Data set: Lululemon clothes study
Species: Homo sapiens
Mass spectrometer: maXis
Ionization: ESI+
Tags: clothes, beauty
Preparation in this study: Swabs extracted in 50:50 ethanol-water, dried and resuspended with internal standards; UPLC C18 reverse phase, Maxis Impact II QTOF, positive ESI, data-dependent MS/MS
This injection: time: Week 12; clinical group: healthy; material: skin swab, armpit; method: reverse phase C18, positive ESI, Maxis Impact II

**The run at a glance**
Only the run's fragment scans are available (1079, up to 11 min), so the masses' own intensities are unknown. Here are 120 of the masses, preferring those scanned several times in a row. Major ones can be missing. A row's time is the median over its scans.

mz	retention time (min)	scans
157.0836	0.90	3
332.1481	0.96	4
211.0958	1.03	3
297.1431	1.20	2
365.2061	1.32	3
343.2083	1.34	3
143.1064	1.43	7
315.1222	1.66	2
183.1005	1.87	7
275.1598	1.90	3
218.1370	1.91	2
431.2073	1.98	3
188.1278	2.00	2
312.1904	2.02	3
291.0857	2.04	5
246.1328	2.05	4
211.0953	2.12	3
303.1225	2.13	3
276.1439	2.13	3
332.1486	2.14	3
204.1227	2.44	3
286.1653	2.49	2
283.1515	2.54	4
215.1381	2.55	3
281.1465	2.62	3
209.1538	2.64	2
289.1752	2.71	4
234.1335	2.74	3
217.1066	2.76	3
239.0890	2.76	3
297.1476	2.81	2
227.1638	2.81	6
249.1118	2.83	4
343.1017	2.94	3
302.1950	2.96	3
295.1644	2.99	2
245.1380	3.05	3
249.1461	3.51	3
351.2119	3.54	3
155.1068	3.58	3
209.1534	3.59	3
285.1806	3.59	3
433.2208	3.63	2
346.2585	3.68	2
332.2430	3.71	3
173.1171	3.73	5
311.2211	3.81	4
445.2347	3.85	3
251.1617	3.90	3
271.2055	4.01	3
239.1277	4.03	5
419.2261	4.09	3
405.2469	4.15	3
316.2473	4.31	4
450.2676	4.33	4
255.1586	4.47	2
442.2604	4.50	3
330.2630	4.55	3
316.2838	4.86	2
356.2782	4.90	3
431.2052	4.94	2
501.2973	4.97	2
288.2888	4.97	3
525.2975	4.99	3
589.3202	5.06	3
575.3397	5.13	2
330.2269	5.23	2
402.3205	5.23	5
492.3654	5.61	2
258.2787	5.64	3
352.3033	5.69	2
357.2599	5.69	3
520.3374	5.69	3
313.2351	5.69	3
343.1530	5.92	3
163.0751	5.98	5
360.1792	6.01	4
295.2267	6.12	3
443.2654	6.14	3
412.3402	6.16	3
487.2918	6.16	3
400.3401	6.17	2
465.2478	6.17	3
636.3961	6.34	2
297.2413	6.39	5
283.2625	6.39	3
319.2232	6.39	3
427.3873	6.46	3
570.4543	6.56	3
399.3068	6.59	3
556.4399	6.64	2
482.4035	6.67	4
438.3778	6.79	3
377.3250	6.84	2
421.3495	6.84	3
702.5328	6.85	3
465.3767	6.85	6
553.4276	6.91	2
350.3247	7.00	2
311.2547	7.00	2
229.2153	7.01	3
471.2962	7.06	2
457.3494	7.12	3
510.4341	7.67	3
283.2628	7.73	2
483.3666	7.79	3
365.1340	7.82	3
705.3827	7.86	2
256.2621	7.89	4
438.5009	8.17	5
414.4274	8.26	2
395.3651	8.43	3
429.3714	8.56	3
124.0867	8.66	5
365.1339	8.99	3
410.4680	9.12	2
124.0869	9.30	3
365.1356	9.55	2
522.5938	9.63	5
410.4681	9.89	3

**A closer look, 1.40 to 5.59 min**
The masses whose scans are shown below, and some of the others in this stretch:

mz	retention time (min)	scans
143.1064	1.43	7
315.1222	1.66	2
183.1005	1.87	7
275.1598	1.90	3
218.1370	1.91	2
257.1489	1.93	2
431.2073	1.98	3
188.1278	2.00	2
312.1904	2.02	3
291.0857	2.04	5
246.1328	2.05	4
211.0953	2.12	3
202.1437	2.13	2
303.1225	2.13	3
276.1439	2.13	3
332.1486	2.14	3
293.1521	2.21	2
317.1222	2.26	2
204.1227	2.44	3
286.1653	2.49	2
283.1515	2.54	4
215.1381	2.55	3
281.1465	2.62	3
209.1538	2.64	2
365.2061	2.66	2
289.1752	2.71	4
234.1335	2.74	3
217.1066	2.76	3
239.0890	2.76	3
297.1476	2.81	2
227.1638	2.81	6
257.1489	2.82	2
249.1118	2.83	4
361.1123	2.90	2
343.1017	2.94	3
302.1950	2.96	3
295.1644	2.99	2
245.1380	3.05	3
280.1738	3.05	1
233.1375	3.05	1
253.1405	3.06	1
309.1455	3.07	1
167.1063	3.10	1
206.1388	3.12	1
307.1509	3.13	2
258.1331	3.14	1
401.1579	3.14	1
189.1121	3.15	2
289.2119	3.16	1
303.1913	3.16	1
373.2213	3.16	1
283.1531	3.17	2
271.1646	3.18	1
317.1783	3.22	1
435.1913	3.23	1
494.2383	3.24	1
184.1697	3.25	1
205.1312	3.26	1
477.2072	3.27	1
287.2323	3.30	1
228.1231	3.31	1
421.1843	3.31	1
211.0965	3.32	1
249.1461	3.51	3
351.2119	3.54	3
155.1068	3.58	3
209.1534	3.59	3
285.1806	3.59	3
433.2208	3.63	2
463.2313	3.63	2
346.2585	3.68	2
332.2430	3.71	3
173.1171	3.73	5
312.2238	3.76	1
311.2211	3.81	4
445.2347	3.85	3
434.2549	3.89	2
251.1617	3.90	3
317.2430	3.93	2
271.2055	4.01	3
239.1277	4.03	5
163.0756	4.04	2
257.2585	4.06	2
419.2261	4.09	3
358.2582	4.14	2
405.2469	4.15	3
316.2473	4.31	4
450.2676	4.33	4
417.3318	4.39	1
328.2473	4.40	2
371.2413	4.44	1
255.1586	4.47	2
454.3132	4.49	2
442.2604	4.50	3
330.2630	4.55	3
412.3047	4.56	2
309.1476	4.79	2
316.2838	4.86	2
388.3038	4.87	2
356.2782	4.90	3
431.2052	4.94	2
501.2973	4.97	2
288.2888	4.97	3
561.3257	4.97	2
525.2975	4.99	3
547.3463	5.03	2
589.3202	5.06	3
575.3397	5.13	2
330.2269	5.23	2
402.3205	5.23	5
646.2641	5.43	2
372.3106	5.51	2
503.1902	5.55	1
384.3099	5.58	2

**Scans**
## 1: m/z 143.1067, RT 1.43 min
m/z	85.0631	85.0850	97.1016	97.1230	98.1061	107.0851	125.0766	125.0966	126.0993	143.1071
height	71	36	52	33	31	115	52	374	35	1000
C8H15O2+; most likely C8H14O2 as [M+H]+. No structure assigned. Class: Lactones.
Peak formulas, by exact mass: 85.0631 C5H9O+ (loss of C3H6O) | 97.1016 C7H13+ (loss of CH2O2) | 107.0851 C8H11+ (loss of 2 H2O) | 125.0966 C8H13O+ (loss of H2O) | 143.1071 C8H15O2+ (precursor)
Ranked candidates for C8H14O2 [M+H]+: CCCC1CCCC(=O)O1, p=0.23 | gamma-Octanolactone, CCCCC1CCC(=O)O1, p=0.12 | none of these, p=0.65

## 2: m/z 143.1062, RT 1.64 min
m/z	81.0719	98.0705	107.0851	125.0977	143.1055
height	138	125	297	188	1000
C8H15O2+; most likely C8H14O2 as [M+H]+. No structure assigned.
Peak formulas, by exact mass: 107.0851 C8H11+ (loss of 2 H2O) | 125.0977 C8H13O+ (loss of H2O) | 143.1055 C8H15O2+ (precursor)
Ranked candidates for C8H14O2 [M+H]+: 4-hydroxy-2,6-dimethylcyclohexan-1-one, CC1CC(O)CC(C)C1=O, p=0.27 | 5-but-3-enyloxolan-2-ol, C=CCCC1CCC(O)O1, p=0.11 | (5-ethenyl-5-methyloxolan-2-yl)methanol, C=CC1(C)CCC(CO)O1, p=0.04 | none of these, p=0.58

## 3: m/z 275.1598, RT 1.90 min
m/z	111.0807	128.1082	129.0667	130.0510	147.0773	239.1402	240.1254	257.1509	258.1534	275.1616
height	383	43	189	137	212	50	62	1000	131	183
The ion is C12H23N2O5+.
Peak formulas, by exact mass: 111.0807 C7H11O+ (loss of C5H12N2O4) | 128.1082 C7H14NO+ (loss of C5H9NO4) | 129.0667 C5H9N2O2+ (loss of C7H14O3) | 130.0510 C5H8NO3+ (loss of C7H15NO2) | 147.0773 C5H11N2O3+ (loss of C7H12O2) | 239.1402 C12H19N2O3+ (loss of 2 H2O) | 240.1254 C12H18NO4+ (loss of H2O + NH3) | 257.1509 C12H21N2O4+ (loss of H2O) | 275.1616 C12H23N2O5+ (precursor)

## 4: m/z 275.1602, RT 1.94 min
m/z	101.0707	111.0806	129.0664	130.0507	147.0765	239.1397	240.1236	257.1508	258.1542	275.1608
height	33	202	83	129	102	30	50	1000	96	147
The ion is C12H23N2O5+.
Peak formulas, by exact mass: 111.0806 C7H11O+ (loss of C5H12N2O4) | 129.0664 C5H9N2O2+ (loss of C7H14O3) | 130.0507 C5H8NO3+ (loss of C7H15NO2) | 147.0765 C5H11N2O3+ (loss of C7H12O2) | 240.1236 C12H18NO4+ (loss of H2O + NH3) | 257.1508 C12H21N2O4+ (loss of H2O) | 275.1608 C12H23N2O5+ (precursor)

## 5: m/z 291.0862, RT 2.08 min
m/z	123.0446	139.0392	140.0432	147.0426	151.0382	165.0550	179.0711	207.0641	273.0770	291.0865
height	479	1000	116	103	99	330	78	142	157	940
C15H14O6, [M+H]+: epicatechin or an isomer (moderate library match). Oc1cc(O)c2c(c1)OC(c1ccc(O)c(O)c1)C(O)C2 Could also be 3`,4,4`,5,7-Pentahydroxyflavan (Oc1cc(O)c2c(c1)OC(c1ccc(O)c(O)c1)CC2O).
Peak formulas, by exact mass: 123.0446 C7H7O2+ (loss of C8H8O4) | 139.0392 C7H7O3+ (loss of C8H8O3) | 147.0426 C9H7O2+ (loss of C6H8O4) | 151.0382 C8H7O3+ (loss of C7H8O3) | 165.0550 C9H9O3+ (loss of C6H6O3) | 179.0711 C10H11O3+ (loss of C5H4O3) | 207.0641 C11H11O4+ (loss of C4H4O2) | 273.0770 C15H13O5+ (loss of H2O) | 291.0865 C15H15O6+ (precursor)

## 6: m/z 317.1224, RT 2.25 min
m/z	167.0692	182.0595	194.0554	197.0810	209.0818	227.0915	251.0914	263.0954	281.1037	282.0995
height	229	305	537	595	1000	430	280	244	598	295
The ion is C14H21O8+. Possibly formed in the source.
Peak formulas, by exact mass: 167.0692 C9H11O3+ (loss of C5H10O5) | 197.0810 C10H13O4+ (loss of C4H8O4) | 209.0818 C11H13O4+ (loss of C3H8O4) | 227.0915 C11H15O5+ (loss of C3H6O3) | 251.0914 C13H15O5+ | 281.1037 C14H17O6+ (loss of 2 H2O)

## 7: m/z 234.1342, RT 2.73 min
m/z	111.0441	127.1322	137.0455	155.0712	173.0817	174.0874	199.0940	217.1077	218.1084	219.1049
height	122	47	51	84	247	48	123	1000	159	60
The ion is C10H20NO5+.
Peak formulas, by exact mass: 111.0441 C6H7O2+ | 137.0455 C4H9O5+ (loss of C6H11N) | 155.0712 C8H11O3+ | 173.0817 C8H13O4+ (loss of C2H7NO) | 217.1077 C10H17O5+ (loss of NH3)

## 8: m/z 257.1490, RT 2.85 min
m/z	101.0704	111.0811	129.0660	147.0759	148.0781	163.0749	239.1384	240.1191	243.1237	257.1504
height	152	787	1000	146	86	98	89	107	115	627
The ion is C12H21N2O4+.
Peak formulas, by exact mass: 101.0704 C4H9N2O+ (loss of C8H12O3) | 111.0811 C7H11O+ (loss of C5H10N2O3) | 129.0660 C5H9N2O2+ (loss of C7H12O2) | 147.0759 C5H11N2O3+ (loss of C7H10O) | 163.0749 C10H11O2+ | 239.1384 C12H19N2O3+ (loss of H2O) | 257.1504 C12H21N2O4+ (precursor)

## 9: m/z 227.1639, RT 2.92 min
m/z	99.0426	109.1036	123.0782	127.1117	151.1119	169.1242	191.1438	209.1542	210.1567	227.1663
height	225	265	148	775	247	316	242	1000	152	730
C13H23O3+; most likely C13H22O3 as [M+H]+. No structure assigned.
Peak formulas, by exact mass: 99.0426 C5H7O2+ (loss of C8H16O) | 127.1117 C8H15O+ (loss of C5H8O2) | 151.1119 C10H15O+ (loss of C3H8O2) | 169.1242 C10H17O2+ (loss of C3H6O) | 191.1438 C13H19O+ (loss of 2 H2O) | 209.1542 C13H21O2+ (loss of H2O) | 227.1663 C13H23O3+ (precursor)

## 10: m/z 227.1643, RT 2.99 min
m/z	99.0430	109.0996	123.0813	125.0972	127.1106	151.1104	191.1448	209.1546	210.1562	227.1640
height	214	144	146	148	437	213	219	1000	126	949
The ion is C13H23O3+.
Peak formulas, by exact mass: 99.0430 C5H7O2+ (loss of C8H16O) | 109.0996 C8H13+ (loss of C5H10O3) | 123.0813 C8H11O+ (loss of C5H12O2) | 125.0972 C8H13O+ (loss of C5H10O2) | 127.1106 C8H15O+ (loss of C5H8O2) | 151.1104 C10H15O+ (loss of C3H8O2) | 191.1448 C13H19O+ (loss of 2 H2O) | 209.1546 C13H21O2+ (loss of H2O) | 227.1640 C13H23O3+ (precursor)

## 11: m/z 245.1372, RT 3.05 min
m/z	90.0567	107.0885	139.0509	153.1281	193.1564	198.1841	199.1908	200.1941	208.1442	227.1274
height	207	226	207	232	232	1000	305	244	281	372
Best ion formula, uncertain: C12H21O5+. A better scan would help confirm this. Much of the strong signal is not assigned to this ion.

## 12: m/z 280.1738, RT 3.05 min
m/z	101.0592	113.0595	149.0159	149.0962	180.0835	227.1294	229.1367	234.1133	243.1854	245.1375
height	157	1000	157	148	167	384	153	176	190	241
Best ion formula, uncertain: C12H26NO6+. A better scan would help confirm this.
Peak formulas, by exact mass: 101.0592 C5H9O2+ (loss of C7H17NO4) | 113.0595 C6H9O2+ | 149.0962 C10H13O+ | 227.1294 C12H19O4+ (loss of 2 H2O + NH3) | 245.1375 C12H21O5+ (loss of H2O + NH3)

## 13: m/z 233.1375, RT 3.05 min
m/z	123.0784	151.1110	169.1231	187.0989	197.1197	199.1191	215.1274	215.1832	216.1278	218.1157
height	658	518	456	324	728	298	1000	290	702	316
Best ion formula, uncertain: C11H21O5+.

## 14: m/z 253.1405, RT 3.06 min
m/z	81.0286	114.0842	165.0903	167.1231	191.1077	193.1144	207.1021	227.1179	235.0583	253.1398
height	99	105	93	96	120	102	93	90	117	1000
Best ion formula, uncertain: C12H22NaO4+. A better scan would help confirm this.

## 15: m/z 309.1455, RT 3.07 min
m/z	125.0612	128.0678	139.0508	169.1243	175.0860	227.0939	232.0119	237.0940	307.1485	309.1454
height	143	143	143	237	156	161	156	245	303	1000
Best ion formula, uncertain: C15H21N2O5+. A better scan would help confirm this.

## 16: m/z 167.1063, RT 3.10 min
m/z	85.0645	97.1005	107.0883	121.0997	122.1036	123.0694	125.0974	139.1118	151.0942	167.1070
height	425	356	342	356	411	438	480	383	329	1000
C10H15O2+; most likely C10H14O2 as [M+H]+. No structure assigned.
Peak formulas, by exact mass: 85.0645 C5H9O+ (loss of C5H6O) | 97.1005 C7H13+ (loss of C3H2O2) | 121.0997 C9H13+ (loss of CH2O2) | 125.0974 C8H13O+ (loss of C2H2O) | 139.1118 C9H15O+ (loss of CO) | 167.1070 C10H15O2+ (precursor)
Ranked candidates for C10H14O2 [M+H]+: 7-butyl-3H-oxepin-2-one, CCCCC1=CC=CCC(=O)O1, p=0.26 | 6-Oxocamphor, CC12C(=O)CC(CC1=O)C2(C)C, p=0.13 | 4,5-dimethylocta-3,5-diene-2,7-dione, CC(=O)C=C(C)C(C)=CC(C)=O, p=0.09 | none of these, p=0.52

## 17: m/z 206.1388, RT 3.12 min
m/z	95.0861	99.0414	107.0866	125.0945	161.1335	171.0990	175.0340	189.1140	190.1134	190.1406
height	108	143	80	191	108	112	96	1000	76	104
Likely Azelaic acid, O=C(O)CCCCCCCC(=O)O (C9H16O4, [M+NH4]+). A better scan would help confirm this.
Peak formulas, by exact mass: 95.0861 C7H11+ | 107.0866 C8H11+ | 125.0945 C8H13O+ | 189.1140 C9H17O4+ (loss of NH3)
Ranked candidates for C9H16O4 [M+NH4]+: Azelaic acid, O=C(O)CCCCCCCC(=O)O, p=0.80 | none of these, p=0.20

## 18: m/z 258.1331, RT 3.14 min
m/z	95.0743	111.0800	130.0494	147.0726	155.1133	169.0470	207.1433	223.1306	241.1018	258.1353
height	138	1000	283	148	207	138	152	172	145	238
C12H20NO5+; most likely C12H19NO5 as [M+H]+. No structure assigned. A better scan would help confirm this.
Peak formulas, by exact mass: 111.0800 C7H11O+ (loss of C5H9NO4) | 130.0494 C5H8NO3+ (loss of C7H12O2) | 258.1353 C12H20NO5+ (precursor)
Ranked candidates for C12H19NO5 [M+H]+: 2-[[(E)-hept-5-enoyl]amino]pentanedioic acid, CC=CCCCC(=O)NC(CCC(=O)O)C(=O)O, p=0.14 | 2-(hept-6-enoylamino)pentanedioic acid, C=CCCCCC(=O)NC(CCC(=O)O)C(=O)O, p=0.13 | 2-[[(E)-hept-2-enoyl]amino]pentanedioic acid, CCCCC=CC(=O)NC(CCC(=O)O)C(=O)O, p=0.09 | none of these, p=0.64

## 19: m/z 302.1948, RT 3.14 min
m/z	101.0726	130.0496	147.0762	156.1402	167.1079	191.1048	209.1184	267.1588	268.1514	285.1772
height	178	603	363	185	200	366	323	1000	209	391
Best ion formula, uncertain: C15H28NO5+.
Peak formulas, by exact mass: 130.0496 C5H8NO3+ (loss of C10H20O2) | 156.1402 C9H18NO+ (loss of C6H10O4) | 167.1079 C10H15O2+ (loss of C5H13NO3) | 191.1048 C12H15O2+ | 209.1184 C12H17O3+ | 267.1588 C15H23O4+ (loss of H2O + NH3) | 268.1514 C14H22NO4+

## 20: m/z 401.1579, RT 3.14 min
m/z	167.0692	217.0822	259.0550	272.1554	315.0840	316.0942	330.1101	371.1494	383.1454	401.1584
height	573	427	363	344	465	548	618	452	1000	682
Best ion formula, uncertain: C22H25O7+. A better scan would help confirm this.
Peak formulas, by exact mass: 167.0692 C9H11O3+ | 315.0840 C17H15O6+ (loss of C5H10O) | 371.1494 C21H23O6+ (loss of CH2O) | 383.1454 C22H23O6+ (loss of H2O) | 401.1584 C22H25O7+ (precursor)

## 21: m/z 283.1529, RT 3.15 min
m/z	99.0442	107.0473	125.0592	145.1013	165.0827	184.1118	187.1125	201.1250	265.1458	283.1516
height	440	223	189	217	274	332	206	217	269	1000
Best ion formula, uncertain: C15H23O5+. A better scan would help confirm this. Much of the strong signal is not assigned to this ion.

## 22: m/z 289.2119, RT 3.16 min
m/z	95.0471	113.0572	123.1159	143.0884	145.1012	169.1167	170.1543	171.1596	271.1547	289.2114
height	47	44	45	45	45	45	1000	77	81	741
Formula candidates: C14H29N2O4+, score 0.10.

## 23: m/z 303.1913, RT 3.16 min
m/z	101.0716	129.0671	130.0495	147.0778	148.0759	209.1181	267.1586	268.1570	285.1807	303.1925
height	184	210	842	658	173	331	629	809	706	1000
Best ion formula, uncertain: C14H27N2O5+.
Peak formulas, by exact mass: 101.0716 C4H9N2O+ | 129.0671 C5H9N2O2+ (loss of C9H18O3) | 130.0495 C5H8NO3+ (loss of C9H19NO2) | 147.0778 C5H11N2O3+ (loss of C9H16O2) | 148.0759 C9H10NO+ | 209.1181 C12H17O3+ | 268.1570 C14H22NO4+ (loss of H2O + NH3) | 285.1807 C14H25N2O4+ (loss of H2O) | 303.1925 C14H27N2O5+ (precursor)
Ranked candidates for C14H26N2O5 [M+H]+: 3-hydroxynonanoyl glutamine, CCCCCCC(O)CC(=O)NC(CCC(N)=O)C(=O)O (in silico), p=0.08 | CCCCCC(C)(O)CC(=O)NC(CCC(N)=O)C(=O)O, p=0.05 | none of these, p=0.87

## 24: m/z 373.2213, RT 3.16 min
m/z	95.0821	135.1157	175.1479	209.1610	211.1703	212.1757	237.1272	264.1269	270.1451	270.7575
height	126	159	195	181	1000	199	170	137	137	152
The ion is C19H33O7+. A better scan would help confirm this. Much of the strong signal is not assigned to this ion.

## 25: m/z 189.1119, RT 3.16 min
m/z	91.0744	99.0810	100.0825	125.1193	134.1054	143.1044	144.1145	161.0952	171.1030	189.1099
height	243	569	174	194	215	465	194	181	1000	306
Appears at about the same time as scan 17, and the two masses fit one molecule, C9H16O4, as [M+NH4]+ there and [M+H]+ here. That would make the ion C9H17O4+.
Peak formulas, by exact mass: 91.0744 C4H11O2+ (loss of C5H6O2) | 99.0810 C6H11O+ (loss of C3H6O3) | 171.1030 C9H15O3+ (loss of H2O)

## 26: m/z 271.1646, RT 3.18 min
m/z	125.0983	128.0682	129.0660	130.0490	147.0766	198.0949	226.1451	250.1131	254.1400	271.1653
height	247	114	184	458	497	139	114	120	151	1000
Best ion formula, uncertain: C13H23N2O4+.

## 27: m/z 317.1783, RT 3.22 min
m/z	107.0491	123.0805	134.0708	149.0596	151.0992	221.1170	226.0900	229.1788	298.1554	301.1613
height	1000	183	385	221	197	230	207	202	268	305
Best ion formula, uncertain: C19H25O4+. A better scan would help confirm this.

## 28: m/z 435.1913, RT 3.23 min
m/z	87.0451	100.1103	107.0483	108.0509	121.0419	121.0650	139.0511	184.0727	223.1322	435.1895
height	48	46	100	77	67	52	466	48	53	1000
Fragments with one fitting formula: 100.1103 C6H14N+, 87.0451 C4H7O2+.

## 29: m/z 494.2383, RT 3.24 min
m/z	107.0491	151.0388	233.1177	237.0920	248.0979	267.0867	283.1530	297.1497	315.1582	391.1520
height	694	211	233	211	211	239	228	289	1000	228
[M+NH4]+ of C25H32O9; a weak lead is O=C(CCc1ccc(O)cc1)CC(CCc1ccc(O)cc1)OC1OC(CO)C(O)C(O)C1O or something close to it. A better scan would help confirm this.
Peak formulas, by exact mass: 107.0491 C7H7O+ | 151.0388 C8H7O3+ | 233.1177 C14H17O3+ | 237.0920 C16H13O2+ | 267.0867 C13H15O6+ | 283.1530 C15H23O5+ | 297.1497 C19H21O3+ (loss of C6H15NO6) | 315.1582 C19H23O4+ (loss of C6H13NO5) | 391.1520 C24H23O5+

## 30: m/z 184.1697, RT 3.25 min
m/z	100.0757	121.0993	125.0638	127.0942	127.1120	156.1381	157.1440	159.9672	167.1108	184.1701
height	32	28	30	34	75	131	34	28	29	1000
C11H22NO+; most likely C11H21NO as [M+H]+. No structure assigned.

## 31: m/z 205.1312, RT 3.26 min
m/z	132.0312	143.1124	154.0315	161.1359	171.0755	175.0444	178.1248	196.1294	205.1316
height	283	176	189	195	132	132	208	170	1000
Best ion formula, uncertain: C10H18N2NaO+. A better scan would help confirm this. Much of the strong signal is not assigned to this ion.

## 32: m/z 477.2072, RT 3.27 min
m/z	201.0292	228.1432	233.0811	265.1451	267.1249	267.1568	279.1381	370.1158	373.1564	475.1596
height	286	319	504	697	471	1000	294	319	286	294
Best ion formula, uncertain: C25H33O9+. A better scan would help confirm this. Much of the strong signal is not assigned to this ion.

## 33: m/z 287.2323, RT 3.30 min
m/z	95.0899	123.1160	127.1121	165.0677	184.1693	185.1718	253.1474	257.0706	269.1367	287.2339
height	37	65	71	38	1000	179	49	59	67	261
Best ion formula, uncertain: C15H31N2O3+. A better scan would help confirm this.
Peak formulas, by exact mass: 123.1160 C9H15+ (loss of C6H16N2O3) | 127.1121 C8H15O+ (loss of C7H16N2O2) | 184.1693 C11H22NO+ (loss of C4H9NO2) | 287.2339 C15H31N2O3+ (precursor)
Ranked candidates for C15H30N2O3 [M+H]+: carboxymethyl-dimethyl-[3-(octanoylamino)propyl]azanium, CCCCCCCC(=O)NCCC[N+](C)(C)CC(=O)[O-], p=0.38 | none of these, p=0.62

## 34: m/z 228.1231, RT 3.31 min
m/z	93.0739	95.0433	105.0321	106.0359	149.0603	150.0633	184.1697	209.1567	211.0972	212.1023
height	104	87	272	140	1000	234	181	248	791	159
Likely 2-(2-Hydroxyethoxy)ethyl benzoate, O=C(OCCOCCO)c1ccccc1 (C11H14O4, [M+NH4]+).
Peak formulas, by exact mass: 105.0321 C7H5O+ benzoyl | 149.0603 C9H9O2+ | 211.0972 C11H15O4+ (loss of NH3)
Ranked candidates for C11H14O4 [M+NH4]+: 2-(2-Hydroxyethoxy)ethyl benzoate, O=C(OCCOCCO)c1ccccc1, p=0.71 | none of these, p=0.29

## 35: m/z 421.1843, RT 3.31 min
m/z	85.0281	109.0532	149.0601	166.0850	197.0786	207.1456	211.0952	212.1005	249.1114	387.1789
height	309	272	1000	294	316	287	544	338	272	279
Comes out with scan 34, and together they fit one molecule, C11H14O4, as [M+NH4]+ there and [2M+H]+ here. From this scan alone: Possibly a dimer of the ion at 211.0952.

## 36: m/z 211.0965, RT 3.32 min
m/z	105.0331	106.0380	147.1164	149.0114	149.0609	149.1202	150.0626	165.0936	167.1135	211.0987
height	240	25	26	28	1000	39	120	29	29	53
Elutes with scan 34, and together they fit one molecule, C11H14O4, as [M+NH4]+ there and [M+H]+ here. Likely 2-(2-Hydroxyethoxy)ethyl benzoate, O=C(OCCOCCO)c1ccccc1 (C11H14O4, [M+H]+). A better scan would help confirm this.
Peak formulas, by exact mass: 105.0331 C7H5O+ benzoyl | 149.0609 C9H9O2+ (loss of C2H6O2) | 211.0987 C11H15O4+ (precursor)
Ranked candidates for C11H14O4 [M+H]+: 2-(2-Hydroxyethoxy)ethyl benzoate, O=C(OCCOCCO)c1ccccc1, p=0.76 | none of these, p=0.24

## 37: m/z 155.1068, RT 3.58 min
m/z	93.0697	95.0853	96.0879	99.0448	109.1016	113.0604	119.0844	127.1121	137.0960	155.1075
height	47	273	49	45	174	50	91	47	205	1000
The ion is C9H15O2+.
Peak formulas, by exact mass: 93.0697 C7H9+ (loss of C2H6O2) | 95.0853 C7H11+ (loss of C2H4O2) | 99.0448 C5H7O2+ (loss of C4H8) | 109.1016 C8H13+ (loss of CH2O2) | 113.0604 C6H9O2+ (loss of C3H6) | 119.0844 C9H11+ (loss of 2 H2O) | 127.1121 C8H15O+ (loss of CO) | 137.0960 C9H13O+ (loss of H2O) | 155.1075 C9H15O2+ (precursor)

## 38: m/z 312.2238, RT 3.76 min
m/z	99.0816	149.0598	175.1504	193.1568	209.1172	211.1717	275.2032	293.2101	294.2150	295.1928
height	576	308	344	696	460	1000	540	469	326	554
Best ion formula, uncertain: C18H31O4+. What was isolated is the M+1 isotope of that ion.

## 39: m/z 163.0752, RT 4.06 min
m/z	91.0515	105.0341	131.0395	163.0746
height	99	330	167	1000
C10H11O2+; most likely C10H10O2 as [M+H]+. No structure assigned. A better scan would help confirm this.
Peak formulas, by exact mass: 105.0341 C7H5O+ (loss of C3H6O) | 163.0746 C10H11O2+ (precursor)
Ranked candidates for C10H10O2 [M+H]+: Benzoylacetone, CC(=O)CC(=O)c1ccccc1, p=0.28 | Allyl benzoate, C=CCOC(=O)c1ccccc1, p=0.15 | 1-(7-methoxycyclohepta-1,3,4,6-tetraen-1-yl)ethanone, COC1=CC=C=CC=C1C(C)=O, p=0.08 | none of these, p=0.49

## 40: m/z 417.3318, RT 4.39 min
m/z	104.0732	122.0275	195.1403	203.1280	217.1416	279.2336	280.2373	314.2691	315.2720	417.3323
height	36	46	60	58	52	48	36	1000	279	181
Formula candidates: C22H45N2O5+, score 0.18.

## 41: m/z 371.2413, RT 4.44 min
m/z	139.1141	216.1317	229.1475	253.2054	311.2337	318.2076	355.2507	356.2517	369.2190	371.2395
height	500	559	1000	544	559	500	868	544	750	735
Best ion formula, uncertain: C18H36NaO6+. Another ion of the same compound would help confirm this. Much of the strong signal is not assigned to this ion.

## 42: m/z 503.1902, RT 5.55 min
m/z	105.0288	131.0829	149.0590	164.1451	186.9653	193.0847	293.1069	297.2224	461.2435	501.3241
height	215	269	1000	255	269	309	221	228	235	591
Fragments with one fitting formula: 164.1451 C11H18N+.

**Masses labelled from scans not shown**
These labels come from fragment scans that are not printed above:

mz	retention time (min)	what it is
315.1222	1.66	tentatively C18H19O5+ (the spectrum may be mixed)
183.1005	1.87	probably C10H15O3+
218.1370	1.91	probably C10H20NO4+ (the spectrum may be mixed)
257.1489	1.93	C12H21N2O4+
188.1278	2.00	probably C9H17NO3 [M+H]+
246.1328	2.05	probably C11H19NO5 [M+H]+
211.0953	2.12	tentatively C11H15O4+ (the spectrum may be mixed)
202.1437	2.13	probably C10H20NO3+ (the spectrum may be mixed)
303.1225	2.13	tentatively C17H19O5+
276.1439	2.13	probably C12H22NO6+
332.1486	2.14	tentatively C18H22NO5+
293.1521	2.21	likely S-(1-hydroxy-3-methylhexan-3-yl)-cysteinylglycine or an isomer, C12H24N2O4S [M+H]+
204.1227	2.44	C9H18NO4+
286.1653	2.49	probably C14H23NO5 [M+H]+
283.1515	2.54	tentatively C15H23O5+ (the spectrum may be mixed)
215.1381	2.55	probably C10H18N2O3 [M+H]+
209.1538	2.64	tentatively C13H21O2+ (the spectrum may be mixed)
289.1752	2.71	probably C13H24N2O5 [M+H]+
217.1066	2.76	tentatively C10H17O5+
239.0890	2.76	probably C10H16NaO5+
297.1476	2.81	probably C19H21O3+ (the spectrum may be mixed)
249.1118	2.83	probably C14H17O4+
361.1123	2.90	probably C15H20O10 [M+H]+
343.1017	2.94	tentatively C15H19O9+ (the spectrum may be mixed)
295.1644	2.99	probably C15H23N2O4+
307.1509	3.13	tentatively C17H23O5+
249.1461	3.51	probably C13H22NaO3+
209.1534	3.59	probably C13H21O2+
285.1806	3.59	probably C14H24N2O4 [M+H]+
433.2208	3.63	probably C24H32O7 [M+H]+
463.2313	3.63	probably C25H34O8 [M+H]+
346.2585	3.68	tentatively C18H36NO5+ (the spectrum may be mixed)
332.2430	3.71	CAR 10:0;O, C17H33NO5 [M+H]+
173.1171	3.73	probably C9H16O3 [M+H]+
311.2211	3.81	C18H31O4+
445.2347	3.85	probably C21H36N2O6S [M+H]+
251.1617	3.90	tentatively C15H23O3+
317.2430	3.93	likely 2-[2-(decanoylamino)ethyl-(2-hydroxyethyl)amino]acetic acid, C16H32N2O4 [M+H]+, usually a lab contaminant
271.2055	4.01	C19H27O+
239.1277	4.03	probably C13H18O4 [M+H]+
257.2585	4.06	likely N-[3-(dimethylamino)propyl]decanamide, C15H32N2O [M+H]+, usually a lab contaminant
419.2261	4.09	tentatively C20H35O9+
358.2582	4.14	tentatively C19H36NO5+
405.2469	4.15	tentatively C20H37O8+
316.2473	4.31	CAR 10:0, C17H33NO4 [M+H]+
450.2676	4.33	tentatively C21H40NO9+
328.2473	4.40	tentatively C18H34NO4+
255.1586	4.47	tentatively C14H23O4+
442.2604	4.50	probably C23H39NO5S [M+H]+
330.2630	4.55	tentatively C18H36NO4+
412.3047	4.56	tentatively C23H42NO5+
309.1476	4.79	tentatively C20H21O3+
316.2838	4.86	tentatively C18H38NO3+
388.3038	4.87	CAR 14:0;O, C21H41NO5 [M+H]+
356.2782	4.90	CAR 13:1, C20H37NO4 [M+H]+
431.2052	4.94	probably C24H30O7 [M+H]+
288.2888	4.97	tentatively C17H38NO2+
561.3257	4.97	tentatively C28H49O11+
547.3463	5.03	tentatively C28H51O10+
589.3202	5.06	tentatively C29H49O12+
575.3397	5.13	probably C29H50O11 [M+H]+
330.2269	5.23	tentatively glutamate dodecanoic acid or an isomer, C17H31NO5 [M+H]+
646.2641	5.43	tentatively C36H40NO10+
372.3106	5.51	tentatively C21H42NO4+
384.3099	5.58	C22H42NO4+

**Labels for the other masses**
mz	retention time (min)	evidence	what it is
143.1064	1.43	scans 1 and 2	probably C8H14O2 [M+H]+
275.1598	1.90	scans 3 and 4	C12H23N2O5+
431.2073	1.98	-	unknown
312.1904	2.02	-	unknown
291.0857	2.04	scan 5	tentatively epicatechin or an isomer, C15H14O6 [M+H]+
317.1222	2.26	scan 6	C14H21O8+
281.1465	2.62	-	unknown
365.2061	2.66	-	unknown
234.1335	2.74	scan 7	C10H20NO5+
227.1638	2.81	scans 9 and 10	probably C13H22O3 [M+H]+
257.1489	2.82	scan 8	C12H21N2O4+
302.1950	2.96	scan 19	tentatively C15H28NO5+
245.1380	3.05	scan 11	tentatively C12H21O5+ (the spectrum may be mixed)
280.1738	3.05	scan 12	tentatively C12H26NO6+
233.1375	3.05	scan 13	tentatively C11H21O5+
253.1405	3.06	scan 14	tentatively C12H22NaO4+
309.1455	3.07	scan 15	tentatively C15H21N2O5+
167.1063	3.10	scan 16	probably C10H14O2 [M+H]+
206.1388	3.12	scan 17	likely Azelaic acid, C9H16O4 [M+NH4]+
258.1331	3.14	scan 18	probably C12H19NO5 [M+H]+
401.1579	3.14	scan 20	tentatively C22H25O7+
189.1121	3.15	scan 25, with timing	probably [M+H]+ of the molecule that gives 206.1388 (likely Azelaic acid)
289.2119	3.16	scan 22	unknown
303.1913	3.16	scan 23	tentatively C14H27N2O5+
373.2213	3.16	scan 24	probably C19H33O7+ (the spectrum may be mixed)
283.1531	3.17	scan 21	tentatively C15H23O5+ (the spectrum may be mixed)
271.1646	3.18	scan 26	tentatively C13H23N2O4+
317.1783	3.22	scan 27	tentatively C19H25O4+
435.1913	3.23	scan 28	unknown
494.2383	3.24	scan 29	tentatively O=C(CCc1ccc(O)cc1)CC(CCc1ccc(O)cc1)OC1OC(CO)C(O)C(O)C1O or an isomer, C25H32O9 [M+NH4]+
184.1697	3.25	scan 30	probably C11H21NO [M+H]+
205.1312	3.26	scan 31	tentatively C10H18N2NaO+ (the spectrum may be mixed)
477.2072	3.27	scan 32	tentatively C25H33O9+ (the spectrum may be mixed)
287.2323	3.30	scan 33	tentatively C15H31N2O3+
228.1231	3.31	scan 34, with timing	probably [M+NH4]+ of the molecule that gives 211.0965 (likely 2-(2-Hydroxyethoxy)ethyl benzoate), usually a lab contaminant
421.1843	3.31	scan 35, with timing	probably [2M+H]+ of the molecule that gives 211.0965 (likely 2-(2-Hydroxyethoxy)ethyl benzoate), usually a lab contaminant
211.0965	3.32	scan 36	likely 2-(2-Hydroxyethoxy)ethyl benzoate, C11H14O4 [M+H]+, usually a lab contaminant
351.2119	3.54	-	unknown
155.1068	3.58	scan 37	C9H15O2+
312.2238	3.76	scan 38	perhaps an isotope peak of C18H31O4+
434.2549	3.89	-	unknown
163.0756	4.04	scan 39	probably C10H10O2 [M+H]+
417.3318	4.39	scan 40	unknown
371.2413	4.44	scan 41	tentatively C18H36NaO6+ (the spectrum may be mixed)
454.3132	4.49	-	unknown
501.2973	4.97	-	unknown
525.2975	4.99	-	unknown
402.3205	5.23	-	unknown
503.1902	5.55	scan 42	unknown

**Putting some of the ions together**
- At 3.12 min, 2 masses probably come from one molecule, likely Azelaic acid (C9H16O4): 206.1388 [M+NH4]+ and 189.1121 [M+H]+.
- At 3.32 min, 3 masses probably come from one molecule, likely 2-(2-Hydroxyethoxy)ethyl benzoate (C11H14O4), usually a lab contaminant: 211.0965 [M+H]+, 228.1231 [M+NH4]+ and 421.1843 [2M+H]+.